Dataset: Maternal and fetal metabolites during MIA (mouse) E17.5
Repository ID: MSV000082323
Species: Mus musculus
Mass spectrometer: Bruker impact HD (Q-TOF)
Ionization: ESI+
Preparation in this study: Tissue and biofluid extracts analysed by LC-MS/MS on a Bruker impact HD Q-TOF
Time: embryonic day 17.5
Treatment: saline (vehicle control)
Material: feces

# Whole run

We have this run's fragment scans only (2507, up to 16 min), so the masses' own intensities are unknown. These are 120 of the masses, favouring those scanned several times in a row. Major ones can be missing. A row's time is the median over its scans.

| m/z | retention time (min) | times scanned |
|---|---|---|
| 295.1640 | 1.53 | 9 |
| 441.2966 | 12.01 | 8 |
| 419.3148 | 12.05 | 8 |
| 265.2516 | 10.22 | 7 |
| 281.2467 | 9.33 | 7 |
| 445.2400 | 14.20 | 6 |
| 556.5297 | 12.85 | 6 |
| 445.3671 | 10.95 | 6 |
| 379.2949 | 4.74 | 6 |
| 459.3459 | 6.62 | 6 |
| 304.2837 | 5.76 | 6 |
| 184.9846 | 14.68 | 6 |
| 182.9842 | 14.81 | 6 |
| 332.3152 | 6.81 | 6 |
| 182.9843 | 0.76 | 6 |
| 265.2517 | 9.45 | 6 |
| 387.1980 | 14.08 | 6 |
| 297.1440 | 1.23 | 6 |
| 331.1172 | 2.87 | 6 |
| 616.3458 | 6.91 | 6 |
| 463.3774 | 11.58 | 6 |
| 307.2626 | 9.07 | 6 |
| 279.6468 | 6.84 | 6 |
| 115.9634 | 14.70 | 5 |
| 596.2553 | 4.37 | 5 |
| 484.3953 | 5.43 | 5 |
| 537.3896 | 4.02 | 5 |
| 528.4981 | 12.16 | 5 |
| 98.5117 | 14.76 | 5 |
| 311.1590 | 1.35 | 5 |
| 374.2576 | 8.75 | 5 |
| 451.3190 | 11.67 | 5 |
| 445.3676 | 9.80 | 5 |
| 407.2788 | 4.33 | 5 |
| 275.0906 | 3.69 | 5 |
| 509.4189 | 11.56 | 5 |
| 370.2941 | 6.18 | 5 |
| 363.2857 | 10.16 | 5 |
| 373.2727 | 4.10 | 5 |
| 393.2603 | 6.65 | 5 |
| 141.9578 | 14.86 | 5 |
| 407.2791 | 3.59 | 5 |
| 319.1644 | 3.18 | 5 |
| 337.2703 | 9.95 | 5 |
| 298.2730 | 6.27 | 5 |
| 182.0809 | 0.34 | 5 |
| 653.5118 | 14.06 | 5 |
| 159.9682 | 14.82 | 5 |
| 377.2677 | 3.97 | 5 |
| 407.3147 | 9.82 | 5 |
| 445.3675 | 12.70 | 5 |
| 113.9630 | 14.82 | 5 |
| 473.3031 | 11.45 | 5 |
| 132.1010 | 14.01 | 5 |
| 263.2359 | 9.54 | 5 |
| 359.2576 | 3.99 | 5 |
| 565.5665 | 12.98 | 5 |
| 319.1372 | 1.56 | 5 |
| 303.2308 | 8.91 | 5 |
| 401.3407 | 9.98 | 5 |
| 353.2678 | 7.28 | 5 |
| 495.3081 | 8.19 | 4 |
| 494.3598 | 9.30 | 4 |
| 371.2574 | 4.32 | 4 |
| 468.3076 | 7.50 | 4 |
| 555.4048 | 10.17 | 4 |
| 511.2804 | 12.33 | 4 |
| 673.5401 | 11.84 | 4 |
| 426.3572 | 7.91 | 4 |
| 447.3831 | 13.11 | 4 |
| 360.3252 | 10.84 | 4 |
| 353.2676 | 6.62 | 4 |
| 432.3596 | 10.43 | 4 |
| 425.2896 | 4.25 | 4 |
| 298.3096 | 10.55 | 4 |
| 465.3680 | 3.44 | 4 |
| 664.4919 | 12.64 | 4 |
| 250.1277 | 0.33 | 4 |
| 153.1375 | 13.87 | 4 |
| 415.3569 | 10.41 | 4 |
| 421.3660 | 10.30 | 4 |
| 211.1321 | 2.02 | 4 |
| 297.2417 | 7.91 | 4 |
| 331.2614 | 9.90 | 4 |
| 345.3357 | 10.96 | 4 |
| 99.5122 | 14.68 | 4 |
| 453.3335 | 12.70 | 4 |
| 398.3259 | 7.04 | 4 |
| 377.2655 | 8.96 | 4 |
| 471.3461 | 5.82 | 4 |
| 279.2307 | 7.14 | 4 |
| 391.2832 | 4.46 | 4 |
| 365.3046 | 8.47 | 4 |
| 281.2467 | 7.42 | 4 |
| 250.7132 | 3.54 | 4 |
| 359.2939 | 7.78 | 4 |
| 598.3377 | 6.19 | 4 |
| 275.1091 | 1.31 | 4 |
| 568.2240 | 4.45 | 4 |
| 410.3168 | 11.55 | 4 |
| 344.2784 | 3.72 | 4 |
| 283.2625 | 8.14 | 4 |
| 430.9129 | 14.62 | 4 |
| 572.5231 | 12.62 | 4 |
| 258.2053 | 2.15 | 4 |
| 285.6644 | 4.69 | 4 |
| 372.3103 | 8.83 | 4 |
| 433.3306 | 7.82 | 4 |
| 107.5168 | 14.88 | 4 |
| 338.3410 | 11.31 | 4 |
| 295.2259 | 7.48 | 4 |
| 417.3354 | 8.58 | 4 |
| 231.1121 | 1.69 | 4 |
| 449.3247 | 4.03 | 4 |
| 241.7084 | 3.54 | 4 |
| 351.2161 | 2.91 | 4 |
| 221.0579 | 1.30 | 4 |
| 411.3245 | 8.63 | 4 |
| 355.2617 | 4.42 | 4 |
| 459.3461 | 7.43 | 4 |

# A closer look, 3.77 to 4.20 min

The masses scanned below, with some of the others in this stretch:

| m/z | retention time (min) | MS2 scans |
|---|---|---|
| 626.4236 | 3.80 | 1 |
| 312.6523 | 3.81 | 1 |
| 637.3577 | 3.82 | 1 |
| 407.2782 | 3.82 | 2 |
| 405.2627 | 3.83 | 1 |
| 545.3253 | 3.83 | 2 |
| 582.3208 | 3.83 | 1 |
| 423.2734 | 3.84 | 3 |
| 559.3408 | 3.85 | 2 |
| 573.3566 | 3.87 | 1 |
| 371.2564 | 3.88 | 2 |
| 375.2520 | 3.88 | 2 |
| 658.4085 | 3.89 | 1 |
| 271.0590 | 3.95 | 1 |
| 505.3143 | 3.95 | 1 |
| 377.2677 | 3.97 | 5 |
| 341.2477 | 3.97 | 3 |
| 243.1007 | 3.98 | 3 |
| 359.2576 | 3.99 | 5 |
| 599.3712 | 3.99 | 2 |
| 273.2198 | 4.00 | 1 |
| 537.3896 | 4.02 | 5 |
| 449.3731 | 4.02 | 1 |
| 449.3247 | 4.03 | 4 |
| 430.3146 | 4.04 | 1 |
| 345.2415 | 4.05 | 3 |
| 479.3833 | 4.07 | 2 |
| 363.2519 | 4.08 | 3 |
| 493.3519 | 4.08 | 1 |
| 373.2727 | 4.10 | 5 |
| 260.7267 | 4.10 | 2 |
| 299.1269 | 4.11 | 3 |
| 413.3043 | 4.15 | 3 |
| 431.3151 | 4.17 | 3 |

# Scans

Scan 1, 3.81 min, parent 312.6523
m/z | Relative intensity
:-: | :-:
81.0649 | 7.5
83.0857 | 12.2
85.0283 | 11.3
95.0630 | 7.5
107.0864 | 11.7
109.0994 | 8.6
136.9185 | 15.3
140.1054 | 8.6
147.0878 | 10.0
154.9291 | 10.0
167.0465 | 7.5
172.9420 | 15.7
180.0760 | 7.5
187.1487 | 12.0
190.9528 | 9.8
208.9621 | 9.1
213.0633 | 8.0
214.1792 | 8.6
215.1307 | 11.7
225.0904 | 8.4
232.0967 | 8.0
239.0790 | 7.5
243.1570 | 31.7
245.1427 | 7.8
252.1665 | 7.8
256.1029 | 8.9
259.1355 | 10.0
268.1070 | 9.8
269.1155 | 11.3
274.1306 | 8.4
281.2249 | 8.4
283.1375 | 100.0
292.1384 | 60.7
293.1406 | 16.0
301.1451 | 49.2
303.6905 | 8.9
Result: By mass alone: 85.0283 C4H5O2+, 83.0857 C6H11+.

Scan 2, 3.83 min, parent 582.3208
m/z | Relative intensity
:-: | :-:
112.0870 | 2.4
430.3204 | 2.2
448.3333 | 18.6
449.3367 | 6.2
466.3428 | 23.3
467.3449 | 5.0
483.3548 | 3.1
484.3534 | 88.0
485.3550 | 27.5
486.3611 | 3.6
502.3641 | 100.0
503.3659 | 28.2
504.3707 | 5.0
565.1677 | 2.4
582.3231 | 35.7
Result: Ion C29H48N3O7S+, likely [M+H]+ of C29H47N3O7S; structure open. Likely class: Steroids and steroid derivatives.
Fragment ions: m/z 448.3333 C26H46N3OS+ loss of C3H2O6 | m/z 466.3428 C26H48N3O2S+ loss of C3O5 | m/z 484.3534 C29H46N3O3+ loss of H2O4S | m/z 502.3641 C29H48N3O4+ loss of SO3 | m/z 582.3231 precursor

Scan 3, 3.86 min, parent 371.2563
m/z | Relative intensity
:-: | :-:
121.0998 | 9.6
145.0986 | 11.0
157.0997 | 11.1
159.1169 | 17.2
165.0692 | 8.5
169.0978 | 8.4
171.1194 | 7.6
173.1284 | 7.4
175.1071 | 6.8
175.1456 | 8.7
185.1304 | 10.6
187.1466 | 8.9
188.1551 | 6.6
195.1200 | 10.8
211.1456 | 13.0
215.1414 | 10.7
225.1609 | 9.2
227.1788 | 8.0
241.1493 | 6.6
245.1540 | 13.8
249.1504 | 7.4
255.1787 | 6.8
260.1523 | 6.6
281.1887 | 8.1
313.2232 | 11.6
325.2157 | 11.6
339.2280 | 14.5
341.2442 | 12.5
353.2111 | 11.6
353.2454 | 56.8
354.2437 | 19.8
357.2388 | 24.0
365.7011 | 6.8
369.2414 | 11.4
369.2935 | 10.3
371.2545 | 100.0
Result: Neutral losses: H2O to 353.2454, CH2O to 341.2442. By mass alone: 159.1169 C12H15+.

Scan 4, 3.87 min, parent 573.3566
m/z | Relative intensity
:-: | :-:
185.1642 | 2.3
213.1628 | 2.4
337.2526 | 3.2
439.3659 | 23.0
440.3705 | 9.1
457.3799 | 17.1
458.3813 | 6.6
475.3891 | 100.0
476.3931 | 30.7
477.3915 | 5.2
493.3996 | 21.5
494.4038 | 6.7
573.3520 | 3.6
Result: Ion C29H53N2O7S+, likely [M+H]+ of C29H52N2O7S; structure open. Likely class: Steroids and steroid derivatives.
Chance of each structure for C29H52N2O7S [M+H]+: CC(CCC(=O)NCCCCCN)C1CCC2C3C(O)CC4CC(OS(=O)(=O)O)CCC4(C)C3CC(O)C12C (in silico): 0.17 | CC(CCC(=O)NCCCCCN)C1CCC2C3C(O)CC4CC(O)CCC4(C)C3CC(OS(=O)(=O)O)C12C (in silico): 0.03 | other: 0.80
Fragment ions: m/z 457.3799 C26H53N2O2S+ loss of C3O5 | m/z 475.3891 C29H51N2O3+ loss of H2O4S | m/z 493.3996 C29H53N2O4+ loss of SO3 | m/z 573.3520 precursor

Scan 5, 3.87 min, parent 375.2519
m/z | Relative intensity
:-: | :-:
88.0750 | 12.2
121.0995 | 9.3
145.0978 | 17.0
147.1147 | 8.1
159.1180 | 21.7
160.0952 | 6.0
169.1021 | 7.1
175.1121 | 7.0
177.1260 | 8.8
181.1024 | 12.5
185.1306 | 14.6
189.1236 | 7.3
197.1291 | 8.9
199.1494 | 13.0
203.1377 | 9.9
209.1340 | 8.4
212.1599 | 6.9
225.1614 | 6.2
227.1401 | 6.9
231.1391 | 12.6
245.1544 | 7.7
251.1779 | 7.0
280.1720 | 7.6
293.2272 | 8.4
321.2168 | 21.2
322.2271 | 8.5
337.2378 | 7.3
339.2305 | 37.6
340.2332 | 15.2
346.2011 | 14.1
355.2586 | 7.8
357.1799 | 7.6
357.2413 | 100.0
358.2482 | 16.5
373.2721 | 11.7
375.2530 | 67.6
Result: The ion is C23H35O4+.

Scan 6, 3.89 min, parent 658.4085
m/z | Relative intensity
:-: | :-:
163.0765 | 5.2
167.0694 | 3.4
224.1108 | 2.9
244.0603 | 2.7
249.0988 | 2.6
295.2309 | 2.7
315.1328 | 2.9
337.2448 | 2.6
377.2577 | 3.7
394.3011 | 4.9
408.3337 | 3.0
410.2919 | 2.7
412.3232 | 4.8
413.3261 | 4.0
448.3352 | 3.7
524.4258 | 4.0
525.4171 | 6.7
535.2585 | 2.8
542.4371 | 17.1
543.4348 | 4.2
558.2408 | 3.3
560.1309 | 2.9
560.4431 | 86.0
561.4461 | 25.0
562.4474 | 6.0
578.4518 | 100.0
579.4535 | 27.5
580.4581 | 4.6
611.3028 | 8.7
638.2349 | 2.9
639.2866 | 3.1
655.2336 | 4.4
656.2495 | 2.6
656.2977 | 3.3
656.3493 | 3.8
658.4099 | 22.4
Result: Tentative composition C33H60N3O8S+.

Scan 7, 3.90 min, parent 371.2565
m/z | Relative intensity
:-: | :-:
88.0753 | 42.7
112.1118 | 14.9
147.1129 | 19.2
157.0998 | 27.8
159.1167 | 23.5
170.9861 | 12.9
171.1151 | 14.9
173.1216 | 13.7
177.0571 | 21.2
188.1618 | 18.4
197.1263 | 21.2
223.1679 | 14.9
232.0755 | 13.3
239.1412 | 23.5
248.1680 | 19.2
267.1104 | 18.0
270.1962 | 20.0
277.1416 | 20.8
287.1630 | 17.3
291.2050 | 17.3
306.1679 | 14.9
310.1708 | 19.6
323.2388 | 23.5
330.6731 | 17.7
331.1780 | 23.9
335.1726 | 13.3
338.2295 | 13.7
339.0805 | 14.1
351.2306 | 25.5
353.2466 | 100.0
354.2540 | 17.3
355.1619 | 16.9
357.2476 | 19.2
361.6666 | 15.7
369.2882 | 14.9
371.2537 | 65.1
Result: Neutral losses: H2O to 353.2466. By mass alone: 159.1167 C12H15+, 157.0998 C12H13+, 112.1118 C7H14N+, 88.0753 C4H10NO+.

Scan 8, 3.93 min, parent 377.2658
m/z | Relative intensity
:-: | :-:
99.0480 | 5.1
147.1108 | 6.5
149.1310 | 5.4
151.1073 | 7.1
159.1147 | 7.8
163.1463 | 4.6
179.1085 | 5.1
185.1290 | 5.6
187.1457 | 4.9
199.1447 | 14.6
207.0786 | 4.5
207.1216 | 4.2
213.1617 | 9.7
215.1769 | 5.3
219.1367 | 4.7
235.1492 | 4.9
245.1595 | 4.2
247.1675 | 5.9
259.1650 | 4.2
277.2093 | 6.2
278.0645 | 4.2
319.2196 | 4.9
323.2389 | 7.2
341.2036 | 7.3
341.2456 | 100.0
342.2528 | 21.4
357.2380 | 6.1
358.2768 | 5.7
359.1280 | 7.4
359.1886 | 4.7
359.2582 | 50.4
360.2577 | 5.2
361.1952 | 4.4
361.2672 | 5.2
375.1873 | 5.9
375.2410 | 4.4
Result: Tentative composition C21H38NaO4+.

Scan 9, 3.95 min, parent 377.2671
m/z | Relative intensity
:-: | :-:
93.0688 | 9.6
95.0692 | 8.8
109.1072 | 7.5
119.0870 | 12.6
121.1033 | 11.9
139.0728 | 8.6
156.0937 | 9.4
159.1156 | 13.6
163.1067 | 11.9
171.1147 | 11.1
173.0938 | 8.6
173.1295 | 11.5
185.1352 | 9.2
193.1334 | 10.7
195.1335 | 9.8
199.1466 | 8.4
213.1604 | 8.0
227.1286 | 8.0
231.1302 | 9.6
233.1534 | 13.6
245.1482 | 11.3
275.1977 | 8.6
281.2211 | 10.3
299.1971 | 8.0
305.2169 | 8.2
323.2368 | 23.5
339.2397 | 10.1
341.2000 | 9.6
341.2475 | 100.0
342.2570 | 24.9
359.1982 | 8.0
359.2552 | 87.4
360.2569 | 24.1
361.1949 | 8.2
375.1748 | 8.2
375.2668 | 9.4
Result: Ion C23H37O4+, likely [M+H]+ of C23H36O4; structure open. A better scan would help confirm this.
Chance of each structure for C23H36O4 [M+H]+: CC(=O)C1C(CC(=O)O)CC2C3CCC4CC(O)CCC4(C)C3CCC21C: 0.19 | COC(=O)C=CC1CCC2(O)C3CCC4CC(O)CCC4(C)C3CCC12C: 0.05 | CC(=O)C1(C)CCC2C3CC(C)(O)C4(O)CC(=O)CCC4(C)C3CCC21C: 0.03 | other: 0.73
Fragment ions: m/z 93.0688 C7H9+ | m/z 159.1156 C12H15+ | m/z 199.1466 C15H19+ loss of C8H18O4 | m/z 233.1534 C15H21O2+ loss of C8H16O2 | m/z 323.2368 C23H31O+ loss of 3 H2O | m/z 341.2475 C23H33O2+ loss of 2 H2O | m/z 359.2552 C23H35O3+ loss of H2O

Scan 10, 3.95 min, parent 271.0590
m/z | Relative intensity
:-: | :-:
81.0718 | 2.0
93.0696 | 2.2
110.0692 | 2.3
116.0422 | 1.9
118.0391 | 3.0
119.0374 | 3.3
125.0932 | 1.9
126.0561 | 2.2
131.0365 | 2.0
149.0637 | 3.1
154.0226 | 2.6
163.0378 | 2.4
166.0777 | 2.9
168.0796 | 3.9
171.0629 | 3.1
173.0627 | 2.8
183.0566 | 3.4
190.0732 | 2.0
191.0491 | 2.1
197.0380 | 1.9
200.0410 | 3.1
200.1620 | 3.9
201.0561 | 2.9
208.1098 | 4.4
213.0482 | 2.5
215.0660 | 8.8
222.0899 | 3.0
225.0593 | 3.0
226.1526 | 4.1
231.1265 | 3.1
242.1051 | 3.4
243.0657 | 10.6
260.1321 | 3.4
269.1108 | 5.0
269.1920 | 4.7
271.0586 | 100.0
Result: The ion is C15H11O5+. A better scan would help confirm this.

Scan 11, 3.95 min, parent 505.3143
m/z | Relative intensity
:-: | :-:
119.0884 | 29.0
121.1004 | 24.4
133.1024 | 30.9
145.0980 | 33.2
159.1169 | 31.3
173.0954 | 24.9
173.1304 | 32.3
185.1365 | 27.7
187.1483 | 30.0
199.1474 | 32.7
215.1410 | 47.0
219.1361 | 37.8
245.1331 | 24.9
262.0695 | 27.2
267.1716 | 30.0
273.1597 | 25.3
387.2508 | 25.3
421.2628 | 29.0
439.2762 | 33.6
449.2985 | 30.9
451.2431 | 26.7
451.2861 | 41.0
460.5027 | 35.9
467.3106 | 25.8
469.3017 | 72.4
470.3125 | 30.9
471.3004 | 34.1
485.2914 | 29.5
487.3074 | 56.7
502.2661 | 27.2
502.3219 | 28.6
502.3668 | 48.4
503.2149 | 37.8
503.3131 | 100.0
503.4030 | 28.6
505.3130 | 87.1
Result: Tentative composition C29H45O7+. Some main peaks are unassigned, so the spectrum may be mixed.

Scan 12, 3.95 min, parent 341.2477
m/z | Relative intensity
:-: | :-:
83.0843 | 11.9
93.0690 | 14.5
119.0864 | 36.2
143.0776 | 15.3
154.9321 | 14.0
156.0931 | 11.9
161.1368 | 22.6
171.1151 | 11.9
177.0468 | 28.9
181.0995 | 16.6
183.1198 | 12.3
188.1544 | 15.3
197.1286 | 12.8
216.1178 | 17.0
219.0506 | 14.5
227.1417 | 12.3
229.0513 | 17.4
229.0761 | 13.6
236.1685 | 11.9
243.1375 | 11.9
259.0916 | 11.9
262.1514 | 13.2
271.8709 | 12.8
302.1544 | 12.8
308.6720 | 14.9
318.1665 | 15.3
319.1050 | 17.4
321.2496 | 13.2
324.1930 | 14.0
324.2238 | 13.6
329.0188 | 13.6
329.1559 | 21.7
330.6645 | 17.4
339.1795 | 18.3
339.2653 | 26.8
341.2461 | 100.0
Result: Tentative composition C23H33O2+. A better scan would help confirm this. Some main peaks are unassigned, so the spectrum may be mixed.

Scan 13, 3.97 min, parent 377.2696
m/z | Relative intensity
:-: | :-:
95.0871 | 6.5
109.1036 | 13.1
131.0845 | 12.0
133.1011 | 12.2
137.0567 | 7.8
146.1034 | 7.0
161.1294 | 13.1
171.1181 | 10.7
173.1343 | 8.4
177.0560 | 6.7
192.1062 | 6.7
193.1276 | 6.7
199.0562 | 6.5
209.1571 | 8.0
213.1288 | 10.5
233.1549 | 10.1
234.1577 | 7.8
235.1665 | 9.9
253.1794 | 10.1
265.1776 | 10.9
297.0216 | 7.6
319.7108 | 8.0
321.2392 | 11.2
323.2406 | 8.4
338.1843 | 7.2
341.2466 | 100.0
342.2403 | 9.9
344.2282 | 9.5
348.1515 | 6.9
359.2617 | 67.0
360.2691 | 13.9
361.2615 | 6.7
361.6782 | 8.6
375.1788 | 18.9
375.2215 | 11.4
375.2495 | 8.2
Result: The ion is C23H37O4+. A better scan would help confirm this.

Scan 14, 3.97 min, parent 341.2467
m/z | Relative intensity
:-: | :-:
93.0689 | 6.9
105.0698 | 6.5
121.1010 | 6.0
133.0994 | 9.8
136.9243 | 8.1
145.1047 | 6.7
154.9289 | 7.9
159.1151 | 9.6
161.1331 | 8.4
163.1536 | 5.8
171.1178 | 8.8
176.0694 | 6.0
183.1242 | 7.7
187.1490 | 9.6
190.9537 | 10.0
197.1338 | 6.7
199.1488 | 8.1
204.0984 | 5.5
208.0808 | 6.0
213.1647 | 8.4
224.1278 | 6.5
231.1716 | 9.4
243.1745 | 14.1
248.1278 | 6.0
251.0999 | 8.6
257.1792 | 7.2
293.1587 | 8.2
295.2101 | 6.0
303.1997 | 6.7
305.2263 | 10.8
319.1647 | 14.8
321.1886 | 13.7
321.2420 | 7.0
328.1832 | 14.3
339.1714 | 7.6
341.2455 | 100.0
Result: Tentative composition C23H33O2+. A better scan would help confirm this.

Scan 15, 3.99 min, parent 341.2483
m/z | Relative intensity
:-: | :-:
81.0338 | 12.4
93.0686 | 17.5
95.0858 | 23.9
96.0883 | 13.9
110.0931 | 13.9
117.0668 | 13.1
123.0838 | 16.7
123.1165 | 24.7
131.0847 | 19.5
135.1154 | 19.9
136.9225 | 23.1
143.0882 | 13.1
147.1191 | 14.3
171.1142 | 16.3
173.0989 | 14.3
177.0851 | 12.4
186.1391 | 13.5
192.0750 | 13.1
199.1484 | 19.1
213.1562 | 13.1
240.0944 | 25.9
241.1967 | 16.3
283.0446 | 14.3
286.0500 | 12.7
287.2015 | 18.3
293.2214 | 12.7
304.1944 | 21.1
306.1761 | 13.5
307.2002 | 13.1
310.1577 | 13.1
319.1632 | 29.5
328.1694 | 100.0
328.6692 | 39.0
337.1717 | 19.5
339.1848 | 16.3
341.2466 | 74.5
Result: Tentative composition C23H33O2+. A better scan would help confirm this. Some main peaks are unassigned, so the spectrum may be mixed.

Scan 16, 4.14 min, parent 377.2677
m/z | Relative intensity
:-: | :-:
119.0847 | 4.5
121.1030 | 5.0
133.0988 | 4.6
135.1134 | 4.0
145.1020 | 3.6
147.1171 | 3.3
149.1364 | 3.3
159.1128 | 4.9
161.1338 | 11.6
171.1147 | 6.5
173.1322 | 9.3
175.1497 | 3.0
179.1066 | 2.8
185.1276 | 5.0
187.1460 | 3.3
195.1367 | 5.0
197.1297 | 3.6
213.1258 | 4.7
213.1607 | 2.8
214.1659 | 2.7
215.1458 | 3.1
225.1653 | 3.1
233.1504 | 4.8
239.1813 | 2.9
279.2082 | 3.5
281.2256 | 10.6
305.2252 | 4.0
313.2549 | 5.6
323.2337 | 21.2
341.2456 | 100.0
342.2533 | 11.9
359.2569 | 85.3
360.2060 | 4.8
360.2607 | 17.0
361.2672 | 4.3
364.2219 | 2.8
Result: The ion is C23H37O4+. A better scan would help confirm this.
Fragment ions: m/z 119.0847 C9H11+ | m/z 173.1322 C13H17+ | m/z 195.1367 C12H19O2+ loss of C11H18O2 | m/z 281.2256 C21H29+ | m/z 305.2252 C23H29+ | m/z 341.2456 C23H33O2+ loss of 2 H2O | m/z 342.2533 C23H34O2+• | m/z 359.2569 C23H35O3+ loss of H2O

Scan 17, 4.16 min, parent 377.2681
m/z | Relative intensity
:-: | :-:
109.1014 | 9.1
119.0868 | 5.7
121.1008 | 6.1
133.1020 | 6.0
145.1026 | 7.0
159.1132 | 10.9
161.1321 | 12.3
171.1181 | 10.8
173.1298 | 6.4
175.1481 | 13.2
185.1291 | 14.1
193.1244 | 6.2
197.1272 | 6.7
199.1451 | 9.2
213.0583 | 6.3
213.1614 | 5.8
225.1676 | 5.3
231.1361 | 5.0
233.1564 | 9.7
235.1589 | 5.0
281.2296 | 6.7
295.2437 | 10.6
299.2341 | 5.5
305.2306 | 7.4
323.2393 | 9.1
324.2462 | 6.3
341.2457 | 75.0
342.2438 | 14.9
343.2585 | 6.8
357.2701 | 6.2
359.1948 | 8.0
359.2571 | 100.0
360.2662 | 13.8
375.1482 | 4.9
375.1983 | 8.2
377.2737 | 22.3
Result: The ion is C23H37O4+. A better scan would help confirm this.
Fragment ions: m/z 109.1014 C8H13+ | m/z 121.1008 C9H13+ | m/z 161.1321 C12H17+ | m/z 175.1481 C13H19+ | m/z 231.1361 C15H19O2+ loss of C8H18O2 | m/z 341.2457 C23H33O2+ loss of 2 H2O | m/z 359.2571 C23H35O3+ loss of H2O | m/z 360.2662 C23H36O3+•

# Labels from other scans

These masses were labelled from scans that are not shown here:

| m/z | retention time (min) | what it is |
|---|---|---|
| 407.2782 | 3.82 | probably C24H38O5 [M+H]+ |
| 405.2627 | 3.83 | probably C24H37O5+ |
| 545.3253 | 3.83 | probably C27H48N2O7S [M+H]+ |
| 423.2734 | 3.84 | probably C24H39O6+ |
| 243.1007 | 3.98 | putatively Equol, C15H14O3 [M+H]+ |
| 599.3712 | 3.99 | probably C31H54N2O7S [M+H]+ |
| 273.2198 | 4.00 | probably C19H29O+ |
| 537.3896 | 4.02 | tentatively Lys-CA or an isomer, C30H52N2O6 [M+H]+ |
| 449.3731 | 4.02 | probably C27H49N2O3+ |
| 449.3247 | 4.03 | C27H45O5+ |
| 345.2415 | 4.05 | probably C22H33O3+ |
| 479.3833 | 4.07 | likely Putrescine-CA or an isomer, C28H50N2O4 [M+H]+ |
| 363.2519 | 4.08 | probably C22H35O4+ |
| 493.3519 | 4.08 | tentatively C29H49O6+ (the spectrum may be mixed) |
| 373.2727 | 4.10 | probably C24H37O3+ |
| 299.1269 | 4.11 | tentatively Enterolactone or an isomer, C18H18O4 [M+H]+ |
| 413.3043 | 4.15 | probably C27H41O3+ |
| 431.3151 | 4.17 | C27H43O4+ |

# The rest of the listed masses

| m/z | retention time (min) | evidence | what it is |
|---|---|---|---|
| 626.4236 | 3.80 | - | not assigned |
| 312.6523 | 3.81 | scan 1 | not assigned |
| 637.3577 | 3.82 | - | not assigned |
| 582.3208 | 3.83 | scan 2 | probably C29H47N3O7S [M+H]+ |
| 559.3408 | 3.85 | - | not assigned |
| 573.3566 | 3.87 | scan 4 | probably C29H52N2O7S [M+H]+ |
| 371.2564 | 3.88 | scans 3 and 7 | not assigned |
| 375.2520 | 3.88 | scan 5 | probably C23H35O4+ |
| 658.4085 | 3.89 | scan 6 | tentatively C33H60N3O8S+ |
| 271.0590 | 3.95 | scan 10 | probably C15H11O5+ |
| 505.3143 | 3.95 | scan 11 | tentatively C29H45O7+ (the spectrum may be mixed) |
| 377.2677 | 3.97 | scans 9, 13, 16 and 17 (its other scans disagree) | probably C23H36O4 [M+H]+ |
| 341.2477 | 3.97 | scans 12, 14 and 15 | tentatively C23H33O2+ (the spectrum may be mixed) |
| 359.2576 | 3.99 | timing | probably [M+H-H2O]+ of the molecule that gives 377.2677 (C23H36O4) |
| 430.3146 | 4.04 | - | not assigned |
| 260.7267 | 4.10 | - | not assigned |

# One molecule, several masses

- At 3.97 min, 2 masses probably come from one molecule, C23H36O4: 377.2677 [M+H]+ and 359.2576 [M+H-H2O]+.